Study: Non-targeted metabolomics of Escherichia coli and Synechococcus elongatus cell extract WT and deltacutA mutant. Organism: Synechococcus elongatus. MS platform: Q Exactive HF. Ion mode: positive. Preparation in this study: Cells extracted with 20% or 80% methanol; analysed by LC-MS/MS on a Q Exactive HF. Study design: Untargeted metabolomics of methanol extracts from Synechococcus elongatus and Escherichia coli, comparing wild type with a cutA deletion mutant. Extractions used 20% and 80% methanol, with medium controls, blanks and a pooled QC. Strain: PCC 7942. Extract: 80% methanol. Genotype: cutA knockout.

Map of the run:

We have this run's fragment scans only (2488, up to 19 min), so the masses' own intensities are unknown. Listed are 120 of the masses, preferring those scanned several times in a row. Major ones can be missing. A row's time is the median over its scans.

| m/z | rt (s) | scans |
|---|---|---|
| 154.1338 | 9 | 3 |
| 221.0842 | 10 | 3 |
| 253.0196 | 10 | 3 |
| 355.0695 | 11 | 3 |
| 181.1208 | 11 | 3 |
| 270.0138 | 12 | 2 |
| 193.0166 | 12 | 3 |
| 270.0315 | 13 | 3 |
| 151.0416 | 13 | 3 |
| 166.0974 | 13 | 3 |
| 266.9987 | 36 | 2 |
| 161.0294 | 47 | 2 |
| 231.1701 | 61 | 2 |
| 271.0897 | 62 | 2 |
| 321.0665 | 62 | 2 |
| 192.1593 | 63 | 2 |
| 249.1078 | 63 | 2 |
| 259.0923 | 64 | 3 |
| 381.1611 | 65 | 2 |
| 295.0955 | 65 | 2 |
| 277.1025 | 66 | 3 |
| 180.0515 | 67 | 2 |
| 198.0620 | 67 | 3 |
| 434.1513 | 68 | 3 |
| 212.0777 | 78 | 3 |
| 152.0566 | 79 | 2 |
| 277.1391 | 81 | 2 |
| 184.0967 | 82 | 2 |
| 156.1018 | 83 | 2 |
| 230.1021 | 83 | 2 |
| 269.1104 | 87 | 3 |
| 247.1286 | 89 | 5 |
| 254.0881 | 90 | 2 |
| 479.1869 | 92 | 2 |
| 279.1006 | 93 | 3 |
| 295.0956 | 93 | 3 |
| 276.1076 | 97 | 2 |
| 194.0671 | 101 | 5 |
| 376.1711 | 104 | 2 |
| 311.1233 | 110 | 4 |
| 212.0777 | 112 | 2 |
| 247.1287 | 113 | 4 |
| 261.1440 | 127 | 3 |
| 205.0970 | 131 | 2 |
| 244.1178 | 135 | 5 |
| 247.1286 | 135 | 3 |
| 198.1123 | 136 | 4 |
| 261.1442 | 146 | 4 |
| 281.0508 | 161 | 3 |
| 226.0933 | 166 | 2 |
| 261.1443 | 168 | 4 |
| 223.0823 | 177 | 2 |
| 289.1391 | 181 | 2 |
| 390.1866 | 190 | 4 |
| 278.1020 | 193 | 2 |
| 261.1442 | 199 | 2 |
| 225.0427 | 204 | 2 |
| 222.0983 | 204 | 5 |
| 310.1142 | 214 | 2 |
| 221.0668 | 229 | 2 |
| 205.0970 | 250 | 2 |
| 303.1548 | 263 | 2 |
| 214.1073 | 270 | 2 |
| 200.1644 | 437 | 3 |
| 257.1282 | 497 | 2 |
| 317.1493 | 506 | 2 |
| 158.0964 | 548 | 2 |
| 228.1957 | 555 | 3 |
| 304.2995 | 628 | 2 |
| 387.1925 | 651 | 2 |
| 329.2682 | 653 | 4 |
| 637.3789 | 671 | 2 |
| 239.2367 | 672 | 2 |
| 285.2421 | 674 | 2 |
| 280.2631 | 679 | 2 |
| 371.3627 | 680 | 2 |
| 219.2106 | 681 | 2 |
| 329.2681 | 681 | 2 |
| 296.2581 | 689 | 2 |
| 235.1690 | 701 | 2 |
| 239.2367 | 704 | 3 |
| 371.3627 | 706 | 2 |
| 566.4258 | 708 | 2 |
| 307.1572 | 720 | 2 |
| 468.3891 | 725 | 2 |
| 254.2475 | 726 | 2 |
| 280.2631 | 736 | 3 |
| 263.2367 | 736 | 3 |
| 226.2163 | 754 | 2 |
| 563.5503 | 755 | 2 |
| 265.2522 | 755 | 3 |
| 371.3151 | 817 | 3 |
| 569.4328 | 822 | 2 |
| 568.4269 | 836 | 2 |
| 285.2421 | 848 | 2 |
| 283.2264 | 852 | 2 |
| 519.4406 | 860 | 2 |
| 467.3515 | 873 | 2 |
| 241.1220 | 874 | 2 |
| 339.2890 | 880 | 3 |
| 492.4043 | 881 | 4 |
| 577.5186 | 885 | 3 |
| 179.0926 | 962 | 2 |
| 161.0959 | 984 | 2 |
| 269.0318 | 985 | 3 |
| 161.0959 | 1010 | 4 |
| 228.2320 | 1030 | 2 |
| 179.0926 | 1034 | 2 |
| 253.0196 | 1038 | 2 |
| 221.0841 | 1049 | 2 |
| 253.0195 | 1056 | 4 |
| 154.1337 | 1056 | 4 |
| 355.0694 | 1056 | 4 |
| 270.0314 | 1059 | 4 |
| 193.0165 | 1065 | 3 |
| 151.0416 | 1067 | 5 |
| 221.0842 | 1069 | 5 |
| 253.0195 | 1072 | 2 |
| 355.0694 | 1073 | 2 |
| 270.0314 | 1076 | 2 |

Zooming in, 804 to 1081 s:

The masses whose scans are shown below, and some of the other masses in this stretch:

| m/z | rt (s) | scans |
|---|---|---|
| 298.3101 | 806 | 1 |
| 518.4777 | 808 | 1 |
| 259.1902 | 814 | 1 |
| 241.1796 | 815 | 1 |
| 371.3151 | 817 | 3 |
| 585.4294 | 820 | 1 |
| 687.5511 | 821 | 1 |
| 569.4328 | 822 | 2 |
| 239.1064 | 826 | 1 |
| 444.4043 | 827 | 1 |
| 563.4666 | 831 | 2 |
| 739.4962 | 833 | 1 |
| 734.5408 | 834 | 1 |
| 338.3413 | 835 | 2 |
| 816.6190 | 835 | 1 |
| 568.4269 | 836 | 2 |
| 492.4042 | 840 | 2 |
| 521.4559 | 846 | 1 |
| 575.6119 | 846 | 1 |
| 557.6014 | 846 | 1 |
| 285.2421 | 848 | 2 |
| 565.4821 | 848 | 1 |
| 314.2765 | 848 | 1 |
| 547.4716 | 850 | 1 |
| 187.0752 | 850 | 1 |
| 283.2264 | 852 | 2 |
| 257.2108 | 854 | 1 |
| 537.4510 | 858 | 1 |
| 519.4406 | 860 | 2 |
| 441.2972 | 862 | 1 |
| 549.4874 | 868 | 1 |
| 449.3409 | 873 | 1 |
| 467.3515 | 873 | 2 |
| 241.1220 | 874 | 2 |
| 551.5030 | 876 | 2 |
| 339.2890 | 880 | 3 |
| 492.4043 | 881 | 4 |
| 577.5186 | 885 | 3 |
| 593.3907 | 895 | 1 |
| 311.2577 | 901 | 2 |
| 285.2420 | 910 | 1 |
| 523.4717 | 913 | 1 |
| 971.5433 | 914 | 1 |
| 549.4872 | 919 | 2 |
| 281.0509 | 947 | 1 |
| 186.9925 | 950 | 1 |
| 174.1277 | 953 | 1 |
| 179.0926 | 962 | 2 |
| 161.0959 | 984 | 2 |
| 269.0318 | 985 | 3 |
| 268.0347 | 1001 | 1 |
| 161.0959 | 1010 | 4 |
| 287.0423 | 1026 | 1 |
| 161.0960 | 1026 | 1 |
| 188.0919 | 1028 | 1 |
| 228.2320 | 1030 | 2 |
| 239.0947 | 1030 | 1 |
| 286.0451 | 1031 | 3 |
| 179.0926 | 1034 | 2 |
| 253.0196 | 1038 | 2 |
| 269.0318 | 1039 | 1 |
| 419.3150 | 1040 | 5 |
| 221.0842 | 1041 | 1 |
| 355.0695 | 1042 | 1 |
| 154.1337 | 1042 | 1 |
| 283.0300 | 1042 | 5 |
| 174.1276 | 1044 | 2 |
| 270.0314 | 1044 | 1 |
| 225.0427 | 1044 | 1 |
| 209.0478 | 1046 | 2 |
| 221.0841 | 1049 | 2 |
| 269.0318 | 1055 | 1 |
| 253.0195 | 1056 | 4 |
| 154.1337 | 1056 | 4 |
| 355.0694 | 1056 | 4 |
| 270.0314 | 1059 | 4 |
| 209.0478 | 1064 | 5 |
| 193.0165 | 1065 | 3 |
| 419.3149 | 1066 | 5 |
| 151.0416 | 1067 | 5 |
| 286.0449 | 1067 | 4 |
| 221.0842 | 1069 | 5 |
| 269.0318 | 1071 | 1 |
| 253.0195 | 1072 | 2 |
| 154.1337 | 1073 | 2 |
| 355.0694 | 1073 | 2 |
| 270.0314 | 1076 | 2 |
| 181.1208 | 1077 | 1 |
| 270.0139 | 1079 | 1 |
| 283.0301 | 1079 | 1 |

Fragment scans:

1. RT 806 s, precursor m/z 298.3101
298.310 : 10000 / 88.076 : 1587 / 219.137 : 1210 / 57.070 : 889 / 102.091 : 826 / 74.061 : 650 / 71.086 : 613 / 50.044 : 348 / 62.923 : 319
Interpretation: Likely formula C19H39NO ([M+H]+, ion C19H40NO+).
Peaks:
57.070: C4H9+
71.086: C5H11+
74.061: C3H8NO+
88.076: C4H10NO+
102.091: C5H12NO+
298.310: C19H40NO+ precursor
Ranked candidates for C19H39NO [M+H]+:
4-pentadecylmorpholine, CCCCCCCCCCCCCCCN1CCOCC1 0.17
nonadecanamide, CCCCCCCCCCCCCCCCCCC(N)=O 0.07
other 0.76

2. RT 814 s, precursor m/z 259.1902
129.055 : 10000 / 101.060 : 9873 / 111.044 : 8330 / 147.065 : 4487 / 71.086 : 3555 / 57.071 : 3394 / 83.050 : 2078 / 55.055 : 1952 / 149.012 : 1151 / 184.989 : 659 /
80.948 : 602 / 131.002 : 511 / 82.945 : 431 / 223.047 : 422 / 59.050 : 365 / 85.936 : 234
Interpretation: Likely Mono(2-ethylhexyl) adipate, CCCCC(CC)COC(=O)CCCCC(=O)O or a close isomer (C14H26O4, [M+H]+). Likely class: Fatty Acyls.
Peaks:
55.055: C4H7+
57.071: C4H9+
71.086: C5H11+
83.050: C5H7O+
101.060: C5H9O2+
111.044: C6H7O2+
129.055: C6H9O3+
147.065: C6H11O4+
Ranked candidates for C14H26O4 [M+H]+:
Mono(2-ethylhexyl) adipate, CCCCC(CC)COC(=O)CCCCC(=O)O 0.40
Diisobutyl adipate, CC(C)COC(=O)CCCCC(=O)OCC(C)C 0.04
other 0.56

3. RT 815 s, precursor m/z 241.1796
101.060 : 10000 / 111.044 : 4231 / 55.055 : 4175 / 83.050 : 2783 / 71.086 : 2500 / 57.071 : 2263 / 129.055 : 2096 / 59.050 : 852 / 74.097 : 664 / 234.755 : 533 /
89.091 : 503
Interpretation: Elutes with scan 2, and together they fit one molecule, C14H26O4, as [M+H]+ there and [M+H-H2O]+ here. The ion is then C14H25O3+.
Peaks:
55.055: C4H7+
57.071: C4H9+
59.050: C3H7O+
71.086: C5H11+
83.050: C5H7O+
101.060: C5H9O2+
111.044: C6H7O2+
129.055: C6H9O3+
Ranked candidates for C14H26O4 [M+H-H2O]+:
Mono(2-ethylhexyl) adipate, CCCCC(CC)COC(=O)CCCCC(=O)O 0.10
other 0.90

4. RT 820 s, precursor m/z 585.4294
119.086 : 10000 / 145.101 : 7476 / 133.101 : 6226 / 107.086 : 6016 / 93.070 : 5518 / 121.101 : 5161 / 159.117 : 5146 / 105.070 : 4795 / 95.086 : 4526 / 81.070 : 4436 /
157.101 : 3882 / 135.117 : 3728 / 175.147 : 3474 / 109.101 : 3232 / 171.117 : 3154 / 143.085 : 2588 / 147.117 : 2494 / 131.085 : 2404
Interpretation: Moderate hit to Antheraxanthin, CC(C=CC=C(C)C=CC1=C(C)CC(O)CC1(C)C)=CC=CC=C(C)C=CC=C(C)C=CC12OC1(C)CC(O)CC2(C)C; C40H56O3 as [M+H]+. The formula is firmer than the structure. Belongs to Lipids and lipid-like molecules > Prenol lipids.
Peaks:
93.070: C7H9+
95.086: C7H11+
105.070: C8H9+
107.086: C8H11+
109.101: C8H13+
119.086: C9H11+
121.101: C9H13+
131.085: C10H11+
133.101: C10H13+
135.117: C10H15+
143.085: C11H11+
145.101: C11H13+
147.117: C11H15+
157.101: C12H13+
159.117: C12H15+
171.117: C13H15+
175.147: C13H19+

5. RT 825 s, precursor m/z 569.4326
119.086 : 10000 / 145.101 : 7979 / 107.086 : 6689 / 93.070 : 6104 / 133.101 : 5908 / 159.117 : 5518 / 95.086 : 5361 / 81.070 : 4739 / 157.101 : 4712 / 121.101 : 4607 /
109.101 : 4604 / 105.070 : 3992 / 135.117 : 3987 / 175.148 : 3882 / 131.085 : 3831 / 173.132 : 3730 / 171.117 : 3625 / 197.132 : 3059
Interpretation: Neutral formula C40H56O2 ([M+H]+); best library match Zeaxanthin, SMILES CC(C=CC=C(C)C=CC1=C(C)CC(O)CC1(C)C)=CC=CC=C(C)C=CC=C(C)C=CC1=C(C)CC(O)CC1(C)C. (Lipids and lipid-like molecules > Prenol lipids).
Peaks:
93.070: C7H9+
95.086: C7H11+
105.070: C8H9+
107.086: C8H11+
109.101: C8H13+
119.086: C9H11+
121.101: C9H13+
131.085: C10H11+
133.101: C10H13+
135.117: C10H15+
145.101: C11H13+
157.101: C12H13+
159.117: C12H15+
171.117: C13H15+
173.132: C13H17+
175.148: C13H19+
197.132: C15H17+

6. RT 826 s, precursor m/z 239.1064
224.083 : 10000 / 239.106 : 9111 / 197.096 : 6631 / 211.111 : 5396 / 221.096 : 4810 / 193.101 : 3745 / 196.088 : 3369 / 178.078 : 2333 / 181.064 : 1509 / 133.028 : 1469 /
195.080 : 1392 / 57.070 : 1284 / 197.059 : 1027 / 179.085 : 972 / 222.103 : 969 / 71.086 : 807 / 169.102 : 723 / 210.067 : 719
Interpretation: Composition C16H15O2+; not identified further.
Peaks:
57.070: C4H9+
133.028: C8H5O2+
169.102: C13H13+
178.078: C14H10+•
179.085: C14H11+
181.064: C13H9O+
193.101: C15H13+
195.080: C14H11O+
196.088: C14H12O+•
197.059: C13H9O2+
197.096: C14H13O+
211.111: C15H15O+
221.096: C16H13O+
224.083: C15H12O2+•
239.106: C16H15O2+ precursor

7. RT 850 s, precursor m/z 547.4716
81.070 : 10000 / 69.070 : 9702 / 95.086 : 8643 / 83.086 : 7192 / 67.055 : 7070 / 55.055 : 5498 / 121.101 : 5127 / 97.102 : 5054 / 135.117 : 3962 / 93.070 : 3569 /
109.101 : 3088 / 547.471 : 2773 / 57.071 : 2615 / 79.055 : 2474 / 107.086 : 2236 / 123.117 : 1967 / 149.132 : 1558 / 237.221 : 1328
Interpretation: Composition C35H63O4+; not identified further. Likely class: Glycerolipids.
Peaks:
55.055: C4H7+
57.071: C4H9+
67.055: C5H7+
69.070: C5H9+
79.055: C6H7+
81.070: C6H9+
83.086: C6H11+
93.070: C7H9+
95.086: C7H11+
97.102: C7H13+
107.086: C8H11+
109.101: C8H13+
121.101: C9H13+
123.117: C9H15+
135.117: C10H15+
149.132: C11H17+
237.221: C16H29O+
547.471: C35H63O4+ precursor

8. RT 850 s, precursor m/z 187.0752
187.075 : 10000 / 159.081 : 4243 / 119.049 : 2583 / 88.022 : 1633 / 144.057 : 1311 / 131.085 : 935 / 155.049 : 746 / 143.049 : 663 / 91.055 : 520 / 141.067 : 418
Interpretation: Composition C12H11O2+; not identified further.
Peaks:
91.055: C7H7+
119.049: C8H7O+
131.085: C10H11+
143.049: C10H7O+
144.057: C10H8O+•
155.049: C11H7O+
159.081: C11H11O+
187.075: C12H11O2+ precursor

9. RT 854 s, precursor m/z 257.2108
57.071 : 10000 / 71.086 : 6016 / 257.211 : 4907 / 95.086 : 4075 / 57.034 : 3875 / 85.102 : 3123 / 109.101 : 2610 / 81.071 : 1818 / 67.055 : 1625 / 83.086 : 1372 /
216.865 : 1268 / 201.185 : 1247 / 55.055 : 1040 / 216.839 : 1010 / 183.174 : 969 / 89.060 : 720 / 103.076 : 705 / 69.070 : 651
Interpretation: Composition C15H29O3+; not identified further. Likely class: Glycerolipids.
Peaks:
55.055: C4H7+
57.034: C3H5O+
57.071: C4H9+
67.055: C5H7+
69.070: C5H9+
71.086: C5H11+
81.071: C6H9+
83.086: C6H11+
85.102: C6H13+
95.086: C7H11+
103.076: C5H11O2+
109.101: C8H13+
183.174: C12H23O+
201.185: C12H25O2+
257.211: C15H29O3+ precursor

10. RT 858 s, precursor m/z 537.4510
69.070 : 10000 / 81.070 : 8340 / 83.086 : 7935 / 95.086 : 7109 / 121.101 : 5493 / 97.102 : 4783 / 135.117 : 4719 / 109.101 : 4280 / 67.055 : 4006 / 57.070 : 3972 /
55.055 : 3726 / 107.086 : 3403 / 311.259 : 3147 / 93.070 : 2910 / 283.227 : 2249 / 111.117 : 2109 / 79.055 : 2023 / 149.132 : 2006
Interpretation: Composition C33H61O5+; not identified further. Likely class: Glycerolipids.
Peaks:
55.055: C4H7+
57.070: C4H9+
67.055: C5H7+
69.070: C5H9+
79.055: C6H7+
81.070: C6H9+
83.086: C6H11+
93.070: C7H9+
95.086: C7H11+
97.102: C7H13+
107.086: C8H11+
109.101: C8H13+
111.117: C8H15+
121.101: C9H13+
135.117: C10H15+
149.132: C11H17+
283.227: C17H31O3+
311.259: C19H35O3+

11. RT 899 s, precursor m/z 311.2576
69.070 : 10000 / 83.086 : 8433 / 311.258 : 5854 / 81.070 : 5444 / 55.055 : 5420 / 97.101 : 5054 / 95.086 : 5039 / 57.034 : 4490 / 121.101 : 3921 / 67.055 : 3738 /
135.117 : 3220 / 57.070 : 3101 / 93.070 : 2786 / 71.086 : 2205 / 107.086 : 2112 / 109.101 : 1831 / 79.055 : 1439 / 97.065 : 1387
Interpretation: A weak lead: MG 16:1, C19H36O4, [M+H-H2O]+.
Peaks:
55.055: C4H7+
57.034: C3H5O+
57.070: C4H9+
67.055: C5H7+
69.070: C5H9+
71.086: C5H11+
79.055: C6H7+
81.070: C6H9+
83.086: C6H11+
93.070: C7H9+
95.086: C7H11+
97.065: C6H9O+
97.101: C7H13+
107.086: C8H11+
109.101: C8H13+
121.101: C9H13+
135.117: C10H15+
311.258: C19H35O3+ precursor

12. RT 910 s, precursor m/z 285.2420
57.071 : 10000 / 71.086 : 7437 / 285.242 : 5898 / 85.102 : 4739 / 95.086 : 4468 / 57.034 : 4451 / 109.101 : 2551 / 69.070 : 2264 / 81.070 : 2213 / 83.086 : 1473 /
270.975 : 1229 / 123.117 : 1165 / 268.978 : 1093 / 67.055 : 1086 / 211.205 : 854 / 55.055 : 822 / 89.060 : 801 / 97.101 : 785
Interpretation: Likely formula C17H34O4 ([M+H-H2O]+, ion C17H33O3+).
Peaks:
55.055: C4H7+
57.034: C3H5O+
57.071: C4H9+
67.055: C5H7+
69.070: C5H9+
71.086: C5H11+
81.070: C6H9+
83.086: C6H11+
85.102: C6H13+
95.086: C7H11+
97.101: C7H13+
109.101: C8H13+
123.117: C9H15+
211.205: C14H27O+
285.242: C17H33O3+ precursor

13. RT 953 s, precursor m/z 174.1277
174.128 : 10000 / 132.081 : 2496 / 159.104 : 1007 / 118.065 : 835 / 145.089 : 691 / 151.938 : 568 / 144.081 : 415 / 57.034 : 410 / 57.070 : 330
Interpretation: Likely 2,2,4-Trimethyl-1,2-dihydroquinoline, CC1=CC(C)(C)Nc2ccccc21 or a close isomer (C12H15N, [M+H]+).
Peaks:
57.070: C4H9+
118.065: C8H8N+
132.081: C9H10N+
144.081: C10H10N+
145.089: C10H11N+•
159.104: C11H13N+•
174.128: C12H16N+ precursor
Ranked candidates for C12H15N [M+H]+:
2,2,4-Trimethyl-1,2-dihydroquinoline, CC1=CC(C)(C)Nc2ccccc21 0.41
other 0.59

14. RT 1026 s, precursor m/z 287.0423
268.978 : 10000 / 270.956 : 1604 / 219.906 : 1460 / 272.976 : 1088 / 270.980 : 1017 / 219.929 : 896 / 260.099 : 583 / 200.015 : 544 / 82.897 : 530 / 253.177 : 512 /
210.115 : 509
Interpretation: Reads as inorganic or metal-containing ion.

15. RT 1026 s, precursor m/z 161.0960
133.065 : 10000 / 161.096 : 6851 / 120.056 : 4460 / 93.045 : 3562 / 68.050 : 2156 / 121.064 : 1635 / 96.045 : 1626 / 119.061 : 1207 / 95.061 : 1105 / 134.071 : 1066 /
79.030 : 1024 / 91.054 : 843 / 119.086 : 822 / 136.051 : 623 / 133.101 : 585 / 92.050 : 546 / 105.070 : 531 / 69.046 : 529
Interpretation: Tentative composition C11H13O+.

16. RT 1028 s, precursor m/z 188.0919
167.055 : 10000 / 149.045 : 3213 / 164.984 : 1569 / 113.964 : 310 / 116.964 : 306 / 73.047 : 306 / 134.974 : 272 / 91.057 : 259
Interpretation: Reads as siloxane background ion.

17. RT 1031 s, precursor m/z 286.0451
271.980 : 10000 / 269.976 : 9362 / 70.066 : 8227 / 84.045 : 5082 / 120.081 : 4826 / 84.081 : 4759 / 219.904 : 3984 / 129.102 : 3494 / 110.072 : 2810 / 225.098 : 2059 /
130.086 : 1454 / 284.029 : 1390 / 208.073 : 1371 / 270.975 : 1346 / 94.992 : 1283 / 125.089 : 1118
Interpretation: Reads as inorganic or metal-containing ion. This scan alone may not settle the call.

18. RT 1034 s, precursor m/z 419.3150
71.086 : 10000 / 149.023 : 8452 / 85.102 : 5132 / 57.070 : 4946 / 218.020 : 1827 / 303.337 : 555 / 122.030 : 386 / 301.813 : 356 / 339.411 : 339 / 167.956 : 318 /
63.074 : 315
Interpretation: Ranked ion formulas (unconfirmed): C26H43O4+ 0.89. Top candidate: [M+H]+ of C26H42O4. Assuming C26H43O4+: fragments: 149.023 C8H5O3+, 85.102 C6H13+, 71.086 C5H11+, 57.070 C4H9+.

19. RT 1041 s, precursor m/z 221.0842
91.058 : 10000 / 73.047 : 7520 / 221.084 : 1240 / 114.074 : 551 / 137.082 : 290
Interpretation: Reads as metal adduct ion.

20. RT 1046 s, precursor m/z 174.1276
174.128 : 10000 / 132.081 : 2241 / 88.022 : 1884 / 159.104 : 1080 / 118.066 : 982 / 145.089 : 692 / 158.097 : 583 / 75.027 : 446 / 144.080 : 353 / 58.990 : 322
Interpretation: [M+H]+ of C12H15N, probably 2,2,4-Trimethyl-1,2-dihydroquinoline, CC1=CC(C)(C)Nc2ccccc21.
Peaks:
118.066: C8H8N+
132.081: C9H10N+
144.080: C10H10N+
145.089: C10H11N+•
158.097: C11H12N+
159.104: C11H13N+•
174.128: C12H16N+ precursor
Ranked candidates for C12H15N [M+H]+:
2,2,4-Trimethyl-1,2-dihydroquinoline, CC1=CC(C)(C)Nc2ccccc21 0.82
other 0.18

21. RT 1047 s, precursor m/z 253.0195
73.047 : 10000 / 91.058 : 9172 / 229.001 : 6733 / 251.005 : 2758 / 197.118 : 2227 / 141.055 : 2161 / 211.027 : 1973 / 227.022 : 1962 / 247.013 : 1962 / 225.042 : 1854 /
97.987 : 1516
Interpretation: Reads as iron adduct ion (FeC7H17O4S+).

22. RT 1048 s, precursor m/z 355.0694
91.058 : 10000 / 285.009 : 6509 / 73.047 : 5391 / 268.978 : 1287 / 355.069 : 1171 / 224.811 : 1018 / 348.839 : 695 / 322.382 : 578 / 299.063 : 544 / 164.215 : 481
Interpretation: Reads as siloxane background ion.

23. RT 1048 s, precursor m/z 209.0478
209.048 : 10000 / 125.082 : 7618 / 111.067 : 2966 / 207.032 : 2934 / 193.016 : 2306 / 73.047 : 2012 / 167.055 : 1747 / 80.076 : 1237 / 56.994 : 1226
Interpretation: By mass alone: 111.067 C4H7N4+.

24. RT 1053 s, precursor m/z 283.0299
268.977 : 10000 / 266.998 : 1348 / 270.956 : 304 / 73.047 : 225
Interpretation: Reads as inorganic or metal-containing ion.

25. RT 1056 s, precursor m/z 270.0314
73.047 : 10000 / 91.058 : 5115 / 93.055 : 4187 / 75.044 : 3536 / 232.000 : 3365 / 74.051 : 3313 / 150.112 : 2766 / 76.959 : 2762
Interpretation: Reads as siloxane background ion. This scan alone may not settle the call.

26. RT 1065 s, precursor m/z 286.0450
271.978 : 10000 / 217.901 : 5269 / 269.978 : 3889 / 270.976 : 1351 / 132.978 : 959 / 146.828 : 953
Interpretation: Reads as inorganic or metal-containing ion.

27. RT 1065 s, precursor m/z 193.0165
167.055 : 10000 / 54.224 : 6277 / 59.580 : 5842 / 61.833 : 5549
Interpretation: Reads as siloxane background ion. This scan alone may not settle the call.

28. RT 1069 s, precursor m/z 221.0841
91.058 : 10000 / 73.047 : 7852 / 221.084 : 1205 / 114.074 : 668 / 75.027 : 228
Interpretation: Reads as metal adduct ion.

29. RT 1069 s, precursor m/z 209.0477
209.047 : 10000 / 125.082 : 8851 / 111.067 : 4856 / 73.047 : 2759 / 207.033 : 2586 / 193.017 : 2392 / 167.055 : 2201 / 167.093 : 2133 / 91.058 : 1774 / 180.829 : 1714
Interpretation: By mass alone: 111.067 C4H7N4+.

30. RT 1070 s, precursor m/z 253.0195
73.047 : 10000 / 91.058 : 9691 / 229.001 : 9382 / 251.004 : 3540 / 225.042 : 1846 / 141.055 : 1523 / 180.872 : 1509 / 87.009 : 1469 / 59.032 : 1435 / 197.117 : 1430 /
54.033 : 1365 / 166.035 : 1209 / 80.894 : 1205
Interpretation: Reads as iron adduct ion (FeC7H17O4S+).

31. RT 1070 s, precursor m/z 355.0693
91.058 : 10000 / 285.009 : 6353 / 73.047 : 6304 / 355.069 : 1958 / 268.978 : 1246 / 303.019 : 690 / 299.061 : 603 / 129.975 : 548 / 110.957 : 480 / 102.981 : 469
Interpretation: Reads as siloxane background ion.

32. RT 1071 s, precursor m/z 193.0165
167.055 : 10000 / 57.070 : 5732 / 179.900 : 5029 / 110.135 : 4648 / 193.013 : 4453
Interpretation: Reads as siloxane background ion. This scan alone may not settle the call.

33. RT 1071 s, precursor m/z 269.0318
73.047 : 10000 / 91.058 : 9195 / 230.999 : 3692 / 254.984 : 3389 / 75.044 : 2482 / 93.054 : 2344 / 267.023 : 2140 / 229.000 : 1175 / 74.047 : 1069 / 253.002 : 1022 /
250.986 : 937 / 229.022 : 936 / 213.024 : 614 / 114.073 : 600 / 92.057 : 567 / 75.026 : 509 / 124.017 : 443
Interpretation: By mass alone: 93.054 C3H9O3+, 75.044 C3H7O2+.

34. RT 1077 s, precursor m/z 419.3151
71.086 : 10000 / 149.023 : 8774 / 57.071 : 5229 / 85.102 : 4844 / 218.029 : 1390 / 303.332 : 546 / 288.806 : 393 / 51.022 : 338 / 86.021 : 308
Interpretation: By mass alone: 149.023 C8H5O3+, 85.102 C6H13+, 71.086 C5H11+.

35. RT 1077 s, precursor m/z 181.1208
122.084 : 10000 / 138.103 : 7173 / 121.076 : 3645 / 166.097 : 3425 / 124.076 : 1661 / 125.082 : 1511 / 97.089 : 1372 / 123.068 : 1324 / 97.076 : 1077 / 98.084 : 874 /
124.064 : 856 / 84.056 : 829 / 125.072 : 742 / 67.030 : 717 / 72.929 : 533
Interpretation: By mass alone: 166.097 C8H12N3O+, 138.103 C7H12N3+, 125.082 C5H9N4+, 125.072 C6H9N2O+, 124.076 C7H10NO+, 121.076 C7H9N2+, 84.056 C3H6N3+.

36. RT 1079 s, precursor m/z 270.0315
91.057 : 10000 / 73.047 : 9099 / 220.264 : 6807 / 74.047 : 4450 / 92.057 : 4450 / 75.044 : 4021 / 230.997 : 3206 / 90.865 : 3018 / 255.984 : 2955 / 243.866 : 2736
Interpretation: Reads as aluminium adduct ion (AlC7H14NO6Cl+). This scan alone may not settle the call.

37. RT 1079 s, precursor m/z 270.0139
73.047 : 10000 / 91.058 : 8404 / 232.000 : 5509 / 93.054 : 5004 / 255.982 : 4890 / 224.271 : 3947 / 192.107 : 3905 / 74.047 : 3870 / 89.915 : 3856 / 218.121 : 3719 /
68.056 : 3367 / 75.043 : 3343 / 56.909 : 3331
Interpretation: Reads as siloxane background ion. This scan alone may not settle the call.

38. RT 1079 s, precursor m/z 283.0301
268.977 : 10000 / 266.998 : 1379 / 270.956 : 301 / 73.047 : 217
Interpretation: Reads as inorganic or metal-containing ion.

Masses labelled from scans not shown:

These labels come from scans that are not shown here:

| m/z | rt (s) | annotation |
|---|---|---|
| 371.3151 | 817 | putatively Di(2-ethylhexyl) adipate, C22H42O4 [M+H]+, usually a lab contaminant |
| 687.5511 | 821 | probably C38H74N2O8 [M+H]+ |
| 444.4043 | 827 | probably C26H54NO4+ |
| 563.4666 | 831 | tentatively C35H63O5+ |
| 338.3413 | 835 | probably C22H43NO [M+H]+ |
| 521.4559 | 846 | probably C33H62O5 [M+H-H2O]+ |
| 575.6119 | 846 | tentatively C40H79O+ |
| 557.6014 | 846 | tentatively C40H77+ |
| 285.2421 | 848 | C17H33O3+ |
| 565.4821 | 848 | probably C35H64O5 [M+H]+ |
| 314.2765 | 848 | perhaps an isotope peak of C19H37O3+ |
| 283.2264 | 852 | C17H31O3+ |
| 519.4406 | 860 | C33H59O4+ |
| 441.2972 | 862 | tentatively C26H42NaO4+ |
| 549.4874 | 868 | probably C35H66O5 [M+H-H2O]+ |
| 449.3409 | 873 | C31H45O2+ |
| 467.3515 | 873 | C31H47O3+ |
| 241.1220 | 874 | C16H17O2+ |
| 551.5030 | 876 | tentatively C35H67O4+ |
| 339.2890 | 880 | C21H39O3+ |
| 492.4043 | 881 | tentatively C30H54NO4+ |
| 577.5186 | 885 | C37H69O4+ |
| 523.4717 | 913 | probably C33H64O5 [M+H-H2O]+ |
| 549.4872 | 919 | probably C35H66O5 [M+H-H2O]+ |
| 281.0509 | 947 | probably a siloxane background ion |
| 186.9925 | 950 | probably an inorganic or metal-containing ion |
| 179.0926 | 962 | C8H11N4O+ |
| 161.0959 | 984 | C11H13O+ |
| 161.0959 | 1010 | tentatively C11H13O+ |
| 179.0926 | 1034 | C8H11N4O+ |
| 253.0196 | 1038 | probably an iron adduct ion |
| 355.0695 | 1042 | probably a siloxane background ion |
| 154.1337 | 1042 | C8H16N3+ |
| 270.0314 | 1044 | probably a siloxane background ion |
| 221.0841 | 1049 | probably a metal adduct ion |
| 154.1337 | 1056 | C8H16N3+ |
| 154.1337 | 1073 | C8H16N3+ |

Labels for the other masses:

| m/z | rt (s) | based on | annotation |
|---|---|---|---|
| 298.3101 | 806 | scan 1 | probably C19H39NO [M+H]+ |
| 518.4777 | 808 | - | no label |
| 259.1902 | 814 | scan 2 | likely Mono(2-ethylhexyl) adipate or an isomer, C14H26O4 [M+H]+, usually a lab contaminant |
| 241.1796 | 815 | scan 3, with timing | probably [M+H-H2O]+ of the molecule that gives 259.1902 (likely Mono(2-ethylhexyl) adipate or an isomer), usually a lab contaminant |
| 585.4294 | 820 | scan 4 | tentatively Antheraxanthin or an isomer, C40H56O3 [M+H]+ |
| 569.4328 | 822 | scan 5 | putatively Zeaxanthin, C40H56O2 [M+H]+ |
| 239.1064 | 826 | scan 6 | C16H15O2+ |
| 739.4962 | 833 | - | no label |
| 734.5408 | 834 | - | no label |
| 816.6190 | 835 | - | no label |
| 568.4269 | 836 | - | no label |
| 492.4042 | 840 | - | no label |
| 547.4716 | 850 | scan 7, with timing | probably [M+H-H2O]+ of the molecule that gives 565.4821 (C35H64O5) |
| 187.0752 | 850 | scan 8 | C12H11O2+ |
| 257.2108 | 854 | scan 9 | C15H29O3+ |
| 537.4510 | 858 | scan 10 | C33H61O5+ |
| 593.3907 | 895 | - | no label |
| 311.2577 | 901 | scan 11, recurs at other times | tentatively MG 16:1, C19H36O4 [M+H-H2O]+ (perhaps background, or a peak's tail) |
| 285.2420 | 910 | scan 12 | probably C17H34O4 [M+H-H2O]+ |
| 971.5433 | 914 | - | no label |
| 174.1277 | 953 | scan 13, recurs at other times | likely 2,2,4-Trimethyl-1,2-dihydroquinoline or an isomer, C12H15N [M+H]+, usually a lab contaminant (perhaps background, or a peak's tail) |
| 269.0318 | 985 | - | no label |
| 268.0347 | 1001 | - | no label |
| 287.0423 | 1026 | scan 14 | probably an inorganic or metal-containing ion |
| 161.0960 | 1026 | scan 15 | tentatively C11H13O+ |
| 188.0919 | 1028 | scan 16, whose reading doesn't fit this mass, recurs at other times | no label (perhaps background, or a peak's tail) |
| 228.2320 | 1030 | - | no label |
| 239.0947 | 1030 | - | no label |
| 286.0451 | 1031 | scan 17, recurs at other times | probably an inorganic or metal-containing ion (perhaps background, or a peak's tail) |
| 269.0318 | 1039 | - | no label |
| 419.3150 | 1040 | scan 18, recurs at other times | no label (perhaps background, or a peak's tail) |
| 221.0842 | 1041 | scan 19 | probably a metal adduct ion |
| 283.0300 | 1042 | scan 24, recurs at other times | probably an inorganic or metal-containing ion (perhaps background, or a peak's tail) |
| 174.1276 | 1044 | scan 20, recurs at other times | likely 2,2,4-Trimethyl-1,2-dihydroquinoline, C12H15N [M+H]+, usually a lab contaminant (perhaps background, or a peak's tail) |
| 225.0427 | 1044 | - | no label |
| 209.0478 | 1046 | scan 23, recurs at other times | no label (perhaps background, or a peak's tail) |
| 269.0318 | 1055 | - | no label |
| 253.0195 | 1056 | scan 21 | probably an iron adduct ion |
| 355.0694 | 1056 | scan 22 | probably a siloxane background ion |
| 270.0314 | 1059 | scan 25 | probably a siloxane background ion |
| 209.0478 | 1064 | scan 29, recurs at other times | no label (perhaps background, or a peak's tail) |
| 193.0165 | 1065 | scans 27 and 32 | probably a siloxane background ion |
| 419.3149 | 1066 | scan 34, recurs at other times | no label (perhaps background, or a peak's tail) |
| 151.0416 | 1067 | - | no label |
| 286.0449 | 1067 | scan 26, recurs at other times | probably an inorganic or metal-containing ion (perhaps background, or a peak's tail) |
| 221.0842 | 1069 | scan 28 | probably a metal adduct ion |
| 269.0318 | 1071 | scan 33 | no label |
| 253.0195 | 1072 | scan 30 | probably an iron adduct ion |
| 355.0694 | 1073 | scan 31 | probably a siloxane background ion |
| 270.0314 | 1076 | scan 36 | probably an aluminium adduct ion |
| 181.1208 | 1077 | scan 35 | no label |
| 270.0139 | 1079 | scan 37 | probably a siloxane background ion |
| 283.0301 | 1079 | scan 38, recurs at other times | probably an inorganic or metal-containing ion (perhaps background, or a peak's tail) |

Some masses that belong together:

- At 814 s, 2 masses probably come from one molecule, likely Mono(2-ethylhexyl) adipate or an isomer (C14H26O4), usually a lab contaminant: 259.1902 [M+H]+ and 241.1796 [M+H-H2O]+.
- At 848 s, 2 masses probably come from one molecule, C35H64O5: 565.4821 [M+H]+ and 547.4716 [M+H-H2O]+.